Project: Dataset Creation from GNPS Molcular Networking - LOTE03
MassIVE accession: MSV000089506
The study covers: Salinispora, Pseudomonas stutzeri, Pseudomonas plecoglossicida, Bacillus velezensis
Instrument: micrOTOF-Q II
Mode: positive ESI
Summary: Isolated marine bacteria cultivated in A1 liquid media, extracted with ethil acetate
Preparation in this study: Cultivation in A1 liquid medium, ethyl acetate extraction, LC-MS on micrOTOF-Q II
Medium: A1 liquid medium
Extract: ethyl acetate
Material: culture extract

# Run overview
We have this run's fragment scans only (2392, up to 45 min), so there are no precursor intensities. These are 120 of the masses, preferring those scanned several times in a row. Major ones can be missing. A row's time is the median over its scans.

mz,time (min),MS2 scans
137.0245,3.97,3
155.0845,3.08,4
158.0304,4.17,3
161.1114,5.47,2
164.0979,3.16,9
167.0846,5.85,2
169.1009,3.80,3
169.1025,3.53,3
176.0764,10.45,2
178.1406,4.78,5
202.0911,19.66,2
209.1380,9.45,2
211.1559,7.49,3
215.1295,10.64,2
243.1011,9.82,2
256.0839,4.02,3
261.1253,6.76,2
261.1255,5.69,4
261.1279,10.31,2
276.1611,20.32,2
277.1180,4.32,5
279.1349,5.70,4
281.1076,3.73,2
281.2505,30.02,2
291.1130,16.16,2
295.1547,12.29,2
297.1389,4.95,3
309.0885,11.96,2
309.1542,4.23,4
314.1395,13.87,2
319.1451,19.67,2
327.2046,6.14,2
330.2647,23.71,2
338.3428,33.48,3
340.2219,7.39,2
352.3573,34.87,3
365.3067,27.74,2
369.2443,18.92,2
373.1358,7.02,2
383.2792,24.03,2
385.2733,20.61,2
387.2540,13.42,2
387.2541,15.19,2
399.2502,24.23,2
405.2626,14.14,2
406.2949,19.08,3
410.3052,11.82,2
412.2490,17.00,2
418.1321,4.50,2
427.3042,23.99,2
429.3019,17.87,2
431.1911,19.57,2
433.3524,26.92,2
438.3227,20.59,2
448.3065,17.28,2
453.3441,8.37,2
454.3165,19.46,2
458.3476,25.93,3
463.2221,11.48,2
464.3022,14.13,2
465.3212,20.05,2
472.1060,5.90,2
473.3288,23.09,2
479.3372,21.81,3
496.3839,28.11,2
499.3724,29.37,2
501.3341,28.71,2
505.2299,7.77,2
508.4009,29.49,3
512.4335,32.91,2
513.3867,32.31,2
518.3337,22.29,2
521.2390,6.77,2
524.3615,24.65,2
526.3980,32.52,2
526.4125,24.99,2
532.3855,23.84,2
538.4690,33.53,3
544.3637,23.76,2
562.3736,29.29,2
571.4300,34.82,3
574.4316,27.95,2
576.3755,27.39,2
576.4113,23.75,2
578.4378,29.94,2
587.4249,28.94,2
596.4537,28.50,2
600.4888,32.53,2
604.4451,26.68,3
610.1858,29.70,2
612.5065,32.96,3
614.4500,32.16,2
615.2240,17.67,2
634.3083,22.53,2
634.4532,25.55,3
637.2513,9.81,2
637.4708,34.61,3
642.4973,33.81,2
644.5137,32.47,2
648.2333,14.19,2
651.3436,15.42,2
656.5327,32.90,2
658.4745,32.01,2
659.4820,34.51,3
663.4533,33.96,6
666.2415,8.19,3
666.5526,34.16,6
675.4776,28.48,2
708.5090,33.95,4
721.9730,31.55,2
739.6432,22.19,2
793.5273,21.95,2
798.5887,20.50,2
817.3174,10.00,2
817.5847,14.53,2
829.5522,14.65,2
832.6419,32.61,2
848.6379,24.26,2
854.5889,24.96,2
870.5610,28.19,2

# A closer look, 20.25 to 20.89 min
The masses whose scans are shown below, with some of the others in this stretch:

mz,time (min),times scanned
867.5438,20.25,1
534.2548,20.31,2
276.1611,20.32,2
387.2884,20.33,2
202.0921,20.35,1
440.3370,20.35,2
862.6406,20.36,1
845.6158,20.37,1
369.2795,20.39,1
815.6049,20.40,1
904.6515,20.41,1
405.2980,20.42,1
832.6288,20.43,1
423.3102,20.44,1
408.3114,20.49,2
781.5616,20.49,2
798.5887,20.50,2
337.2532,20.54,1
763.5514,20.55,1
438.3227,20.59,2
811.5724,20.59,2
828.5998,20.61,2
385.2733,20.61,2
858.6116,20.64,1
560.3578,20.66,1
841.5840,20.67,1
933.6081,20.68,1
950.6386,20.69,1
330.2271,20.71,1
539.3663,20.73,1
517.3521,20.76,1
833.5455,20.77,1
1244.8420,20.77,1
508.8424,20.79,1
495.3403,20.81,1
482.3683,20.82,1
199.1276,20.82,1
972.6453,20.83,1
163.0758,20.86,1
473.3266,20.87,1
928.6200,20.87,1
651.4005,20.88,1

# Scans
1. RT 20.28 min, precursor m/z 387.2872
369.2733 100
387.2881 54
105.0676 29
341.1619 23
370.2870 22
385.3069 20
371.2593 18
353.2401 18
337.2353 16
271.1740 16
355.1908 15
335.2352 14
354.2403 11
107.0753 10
Ranked ion formulas (unconfirmed): C20H39N2O5+, score 0.46. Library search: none.

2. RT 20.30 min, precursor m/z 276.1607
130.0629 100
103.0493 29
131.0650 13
Ion formula probably C16H22NO3+.

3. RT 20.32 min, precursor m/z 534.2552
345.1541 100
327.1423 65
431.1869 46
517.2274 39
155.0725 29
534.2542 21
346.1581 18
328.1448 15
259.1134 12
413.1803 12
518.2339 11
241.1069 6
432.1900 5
Level 4: C20H36N7O10+.
Peak assignments:
- m/z 155.0725 C11H9N+•
- m/z 241.1069 C12H17O5+
- m/z 413.1803 C16H25N6O7+
- m/z 431.1869 C16H27N6O8+
- m/z 517.2274 C20H33N6O10+
- m/z 518.2339 C20H34N6O10+•
- m/z 534.2542 C20H36N7O10+ precursor

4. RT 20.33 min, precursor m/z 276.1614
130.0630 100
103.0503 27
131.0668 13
Ion formula probably C16H22NO3+.

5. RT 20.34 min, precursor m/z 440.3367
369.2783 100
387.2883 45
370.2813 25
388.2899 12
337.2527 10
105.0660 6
Formula: undetermined. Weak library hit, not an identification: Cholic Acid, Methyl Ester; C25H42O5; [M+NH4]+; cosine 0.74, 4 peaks.

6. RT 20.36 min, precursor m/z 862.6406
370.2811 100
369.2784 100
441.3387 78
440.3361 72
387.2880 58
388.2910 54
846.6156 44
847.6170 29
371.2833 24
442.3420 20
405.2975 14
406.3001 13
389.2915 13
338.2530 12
The ion is C50H88NO10+. Another ion of the same compound would help confirm this.
Peak assignments:
- m/z 338.2530 C16H36NO6+
- m/z 369.2784 C25H37O2+
- m/z 387.2880 C25H39O3+
- m/z 440.3361 C25H46NO5+
- m/z 441.3387 C29H45O3+
- m/z 846.6156 C49H84NO10+
- m/z 847.6170 C49H85NO10+•

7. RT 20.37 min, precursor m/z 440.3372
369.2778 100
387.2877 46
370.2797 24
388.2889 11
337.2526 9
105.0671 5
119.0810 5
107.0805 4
Likely formula C25H42O5 ([M+NH4]+, ion C25H46NO5+). Likely class: Steroids and steroid derivatives.
Peak assignments:
- m/z 337.2526 C24H33O+
- m/z 369.2778 C25H37O2+
- m/z 387.2877 C25H39O3+
Structure candidates for C25H42O5 [M+NH4]+, most likely first:
- Homocholic acid, CC(CCCC(=O)O)C1CCC2C3C(O)CC4CC(O)CCC4(C)C3CC(O)C12C, p=0.07
- 7-Methyl-cholic acid, CC(CCC(=O)O)C1CCC2C3C(CC(O)C12C)C1(C)CCC(O)CC1CC3(C)O, p=0.06
- Cholic Acid, Methyl Ester, COC(=O)CCC(C)C1CCC2C3C(O)CC4CC(O)CCC4(C)C3CC(O)C12C, p=0.06
- COC(=O)CCC(C)C1CC(O)C2C3C(O)CC4CC(O)CCC4(C)C3CCC12C, p=0.04
- something else, p=0.77

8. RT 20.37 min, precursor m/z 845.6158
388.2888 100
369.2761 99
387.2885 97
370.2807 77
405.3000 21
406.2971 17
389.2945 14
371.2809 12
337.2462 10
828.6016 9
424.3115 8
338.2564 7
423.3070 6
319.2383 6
Appears at about the same time as scan 7, and the two masses fit one molecule, C25H42O5, as [M+NH4]+ there and [2M+H]+ here. The ion is then C50H85O10+.

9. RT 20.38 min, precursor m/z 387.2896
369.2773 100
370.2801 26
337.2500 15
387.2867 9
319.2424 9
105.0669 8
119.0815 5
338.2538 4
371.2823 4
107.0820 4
Elutes with scan 7, and the two masses fit one molecule, C25H42O5, as [M+NH4]+ there and [M+H-2H2O]+ here. So this ion is probably C25H39O3+.
Peak assignments:
- m/z 319.2424 C24H31+
- m/z 369.2773 C25H37O2+
- m/z 387.2867 C25H39O3+ precursor

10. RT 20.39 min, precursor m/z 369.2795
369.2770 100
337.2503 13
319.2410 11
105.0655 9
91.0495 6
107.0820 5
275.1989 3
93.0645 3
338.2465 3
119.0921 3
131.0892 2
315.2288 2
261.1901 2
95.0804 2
The ion is C25H37O2+.

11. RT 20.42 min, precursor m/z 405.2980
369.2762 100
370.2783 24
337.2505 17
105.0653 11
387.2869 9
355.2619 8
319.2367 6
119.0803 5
Elutes with scan 7, and together they fit one molecule, C25H42O5, as [M+NH4]+ there and [M+H-H2O]+ here. From this scan alone: Mass differences fit 2 H2O to 369.2762. Low-mass fragments fit 105.0653 C3H9N2O2+. Ranked ion formulas (unconfirmed): C20H41N2O6+, score 0.31. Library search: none.

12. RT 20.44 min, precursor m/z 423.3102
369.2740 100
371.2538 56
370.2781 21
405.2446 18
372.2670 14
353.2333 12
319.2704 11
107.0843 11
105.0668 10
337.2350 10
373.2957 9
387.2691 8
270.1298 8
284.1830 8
Ion formula probably C25H43O5+. Another ion of the same compound would help confirm this.

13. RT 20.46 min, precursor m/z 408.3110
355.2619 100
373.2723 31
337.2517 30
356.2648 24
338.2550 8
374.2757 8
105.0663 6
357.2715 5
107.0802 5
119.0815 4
Ion formula probably C24H42NO4+. The call may need more than this one scan.
Peak assignments:
- m/z 337.2517 C24H33O+
- m/z 355.2619 C24H35O2+
- m/z 373.2723 C24H37O3+
Structure candidates for C24H38O4 [M+NH4]+, most likely first:
- Apocholic acid, CC(CCC(=O)O)C1CCC2=C3CCC4CC(O)CCC4(C)C3CC(O)C21C, p=0.18
- something else, p=0.82

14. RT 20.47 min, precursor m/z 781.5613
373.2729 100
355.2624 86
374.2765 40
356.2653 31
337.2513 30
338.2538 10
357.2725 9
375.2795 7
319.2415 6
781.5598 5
The ion is C48H77O8+.
Peak assignments:
- m/z 319.2415 C24H31+
- m/z 337.2513 C24H33O+
- m/z 355.2624 C24H35O2+
- m/z 373.2729 C24H37O3+
- m/z 781.5598 C48H77O8+ precursor

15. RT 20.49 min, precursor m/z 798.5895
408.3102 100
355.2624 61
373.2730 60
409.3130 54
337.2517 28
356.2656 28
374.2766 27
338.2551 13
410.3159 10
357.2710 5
The ion is C48H80NO8+. Another ion of the same compound would help confirm this.
Peak assignments:
- m/z 337.2517 C24H33O+
- m/z 355.2624 C24H35O2+
- m/z 373.2730 C24H37O3+
- m/z 408.3102 C24H42NO4+
- m/z 409.3130 C28H41O2+

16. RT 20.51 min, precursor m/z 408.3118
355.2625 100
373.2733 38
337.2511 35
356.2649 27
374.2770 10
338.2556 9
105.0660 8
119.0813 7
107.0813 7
Mass differences fit H2O + NH3 to 373.2733. Ranked ion formulas (unconfirmed): C24H42NO4+, score 0.62. If C24H42NO4+: fragments: 373.2733 C24H37O3+, 355.2625 C24H35O2+, 337.2511 C24H33O+. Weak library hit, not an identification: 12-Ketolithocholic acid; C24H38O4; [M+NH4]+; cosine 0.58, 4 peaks.

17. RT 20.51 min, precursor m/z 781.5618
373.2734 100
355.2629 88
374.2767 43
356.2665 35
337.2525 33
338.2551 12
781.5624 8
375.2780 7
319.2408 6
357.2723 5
The ion is C48H77O8+.
Peak assignments:
- m/z 319.2408 C24H31+
- m/z 337.2525 C24H33O+
- m/z 355.2629 C24H35O2+
- m/z 373.2734 C24H37O3+
- m/z 781.5624 C48H77O8+ precursor

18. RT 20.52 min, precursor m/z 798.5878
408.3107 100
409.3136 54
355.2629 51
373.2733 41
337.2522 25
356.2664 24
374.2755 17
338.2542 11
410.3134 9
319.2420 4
The ion is C48H80NO8+. Another ion of the same compound would help confirm this.
Peak assignments:
- m/z 319.2420 C24H31+
- m/z 337.2522 C24H33O+
- m/z 355.2629 C24H35O2+
- m/z 373.2733 C24H37O3+
- m/z 408.3107 C24H42NO4+
- m/z 410.3134 C20H44NO7+

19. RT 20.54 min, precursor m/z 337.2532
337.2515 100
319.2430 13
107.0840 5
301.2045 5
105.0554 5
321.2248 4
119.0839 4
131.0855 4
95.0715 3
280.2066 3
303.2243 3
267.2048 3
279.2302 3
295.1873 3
Mass differences fit H2O to 319.2430. Low-mass fragments fit 131.0855 C10H11+, 105.0554 C4H9O3+. Formula: undetermined. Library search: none.

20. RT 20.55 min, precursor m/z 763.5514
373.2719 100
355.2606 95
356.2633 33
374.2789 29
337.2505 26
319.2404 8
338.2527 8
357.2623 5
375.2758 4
Ion formula probably C48H75O7+. Another ion of the same compound would help confirm this.

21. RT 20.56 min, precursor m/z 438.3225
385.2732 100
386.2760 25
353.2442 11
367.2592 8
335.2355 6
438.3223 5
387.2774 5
Ion formula probably C25H44NO5+. The call may need more than this one scan.
Peak assignments:
- m/z 335.2355 C24H31O+
- m/z 385.2732 C25H37O3+
- m/z 438.3223 C25H44NO5+ precursor
Structure candidates for C25H40O5 [M+NH4]+, most likely first:
- COC(=O)CCC(C)C1CCC2C3C(=O)CC4CC(O)CCC4(C)C3CC(O)C12C, p=0.27
- something else, p=0.73

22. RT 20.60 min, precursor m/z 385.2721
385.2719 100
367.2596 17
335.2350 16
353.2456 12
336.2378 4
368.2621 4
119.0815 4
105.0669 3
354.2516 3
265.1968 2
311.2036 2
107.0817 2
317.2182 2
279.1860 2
Mass differences fit H2O to 367.2596, CH4O to 353.2456. Low-mass fragments fit 119.0815 C4H11N2O2+. Ranked ion formulas (unconfirmed): C20H37N2O5+, score 0.27; C23H38NaO3+, score 0.08. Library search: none.

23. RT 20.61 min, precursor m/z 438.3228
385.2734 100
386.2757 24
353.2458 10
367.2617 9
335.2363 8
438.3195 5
Tentatively COC(=O)CCC(C)C1CCC2C3C(O)CC4CC(=O)CCC4(C)C3CC(O)C12C (C25H40O5, [M+NH4]+). Likely class: Steroids and steroid derivatives.
Peak assignments:
- m/z 335.2363 C24H31O+
- m/z 353.2458 C24H33O2+
- m/z 367.2617 C25H35O2+
- m/z 385.2734 C25H37O3+
- m/z 438.3195 C25H44NO5+ precursor
Structure candidates for C25H40O5 [M+NH4]+, most likely first:
- COC(=O)CCC(C)C1CCC2C3C(O)CC4CC(=O)CCC4(C)C3CC(O)C12C, p=0.54
- something else, p=0.46

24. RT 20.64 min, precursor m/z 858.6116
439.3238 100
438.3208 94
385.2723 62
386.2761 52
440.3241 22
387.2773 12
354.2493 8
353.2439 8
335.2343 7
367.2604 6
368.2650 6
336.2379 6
Appears at about the same time as scan 23, and together they fit one molecule, C25H40O5, as [M+NH4]+ there and [2M+NH4]+ here. So this ion is probably C50H84NO10+.
Peak assignments:
- m/z 336.2379 C16H34NO6+
- m/z 354.2493 C16H36NO7+
- m/z 368.2650 C17H38NO7+
- m/z 385.2723 C25H37O3+
- m/z 438.3208 C25H44NO5+
- m/z 440.3241 C21H46NO8+

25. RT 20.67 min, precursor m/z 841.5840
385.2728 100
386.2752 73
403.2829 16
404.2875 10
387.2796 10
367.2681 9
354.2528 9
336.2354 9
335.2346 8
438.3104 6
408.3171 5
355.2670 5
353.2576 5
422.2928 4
Ion formula probably C50H81O10+.
Peak assignments:
- m/z 367.2681 C18H39O7+
- m/z 385.2728 C25H37O3+
- m/z 403.2829 C25H39O4+
Structure candidates for C50H80O10 [M+H]+, most likely first:
- CCC1=CC=CC(CC)C(C(C)C(O)CC2CC(O)C(CC)C(C)O2)OC(=O)C=CC(CC)=CC=CC(CC)C(C(C)C(O)CC2CC(O)C(CC)C(C)O2)OC(=O)C=C1, p=0.37
- something else, p=0.63

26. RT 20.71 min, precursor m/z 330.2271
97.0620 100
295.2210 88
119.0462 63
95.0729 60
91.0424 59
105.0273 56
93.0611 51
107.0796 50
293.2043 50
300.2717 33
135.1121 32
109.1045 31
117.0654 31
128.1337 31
Low-mass fragments fit 135.1121 C5H15N2O2+, 117.0654 C4H9N2O2+. Formula: undetermined. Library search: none.

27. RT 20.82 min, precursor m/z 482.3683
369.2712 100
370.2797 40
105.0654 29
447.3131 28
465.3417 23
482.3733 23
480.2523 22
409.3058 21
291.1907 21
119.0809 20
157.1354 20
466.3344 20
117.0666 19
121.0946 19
Mass differences fit NH3 to 465.3417. Low-mass fragments fit 119.0809 C4H11N2O2+, 105.0654 C3H9N2O2+. Formula: undetermined. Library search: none.

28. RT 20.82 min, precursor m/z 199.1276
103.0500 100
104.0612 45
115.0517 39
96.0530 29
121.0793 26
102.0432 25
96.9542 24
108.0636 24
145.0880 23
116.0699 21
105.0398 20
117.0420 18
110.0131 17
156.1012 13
Mass differences fit C6H6 to 121.0793, C3H9NO2 to 108.0636. Formula: undetermined. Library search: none.

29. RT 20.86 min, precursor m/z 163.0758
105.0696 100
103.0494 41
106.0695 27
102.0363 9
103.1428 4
Low-mass fragments fit 105.0696 C8H9+. Formula: undetermined. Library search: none.

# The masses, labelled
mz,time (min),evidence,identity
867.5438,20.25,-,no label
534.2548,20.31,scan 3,C20H36N7O10+
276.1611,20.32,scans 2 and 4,tentatively C16H22NO3+
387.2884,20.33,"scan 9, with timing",probably [M+H-2H2O]+ of the molecule that gives 440.3370 (C25H42O5)
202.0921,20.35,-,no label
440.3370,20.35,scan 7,probably C25H42O5 [M+NH4]+
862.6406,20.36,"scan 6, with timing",probably [2M+NH4]+ of the molecule that gives 440.3370 (C25H42O5)
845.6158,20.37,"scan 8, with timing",probably [2M+H]+ of the molecule that gives 440.3370 (C25H42O5)
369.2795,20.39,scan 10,probably C25H37O2+
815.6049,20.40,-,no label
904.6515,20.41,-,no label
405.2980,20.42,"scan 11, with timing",probably [M+H-H2O]+ of the molecule that gives 440.3370 (C25H42O5)
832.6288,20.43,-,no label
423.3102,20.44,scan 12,tentatively C25H43O5+
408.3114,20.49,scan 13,tentatively C24H42NO4+
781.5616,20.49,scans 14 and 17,C48H77O8+
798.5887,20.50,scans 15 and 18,probably C48H80NO8+
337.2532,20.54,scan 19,no label
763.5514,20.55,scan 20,tentatively C48H75O7+
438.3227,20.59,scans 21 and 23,"tentatively COC(=O)CCC(C)C1CCC2C3C(O)CC4CC(=O)CCC4(C)C3CC(O)C12C, C25H40O5 [M+NH4]+"
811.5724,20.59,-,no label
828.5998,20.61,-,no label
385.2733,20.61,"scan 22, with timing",probably [M+H-2H2O]+ of the molecule that gives 438.3227 (C25H40O5)
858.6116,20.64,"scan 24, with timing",probably [2M+NH4]+ of the molecule that gives 438.3227 (C25H40O5)
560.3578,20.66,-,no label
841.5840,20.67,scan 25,tentatively C50H81O10+
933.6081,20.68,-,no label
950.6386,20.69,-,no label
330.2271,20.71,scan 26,no label
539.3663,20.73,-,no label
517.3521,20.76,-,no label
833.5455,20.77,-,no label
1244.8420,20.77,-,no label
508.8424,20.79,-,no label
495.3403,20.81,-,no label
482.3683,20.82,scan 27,no label
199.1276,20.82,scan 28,no label
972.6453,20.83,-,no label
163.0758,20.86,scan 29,no label
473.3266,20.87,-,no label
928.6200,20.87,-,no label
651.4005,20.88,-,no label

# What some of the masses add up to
- At 20.35 min, 5 masses probably come from one molecule, C25H42O5: 440.3370 [M+NH4]+, 405.2980 [M+H-H2O]+, 387.2884 [M+H-2H2O]+, 845.6158 [2M+H]+ and 862.6406 [2M+NH4]+.
- At 20.59 min, 3 masses probably come from one molecule, tentatively COC(=O)CCC(C)C1CCC2C3C(O)CC4CC(=O)CCC4(C)C3CC(O)C12C (C25H40O5): 438.3227 [M+NH4]+, 385.2733 [M+H-2H2O]+ and 858.6116 [2M+NH4]+.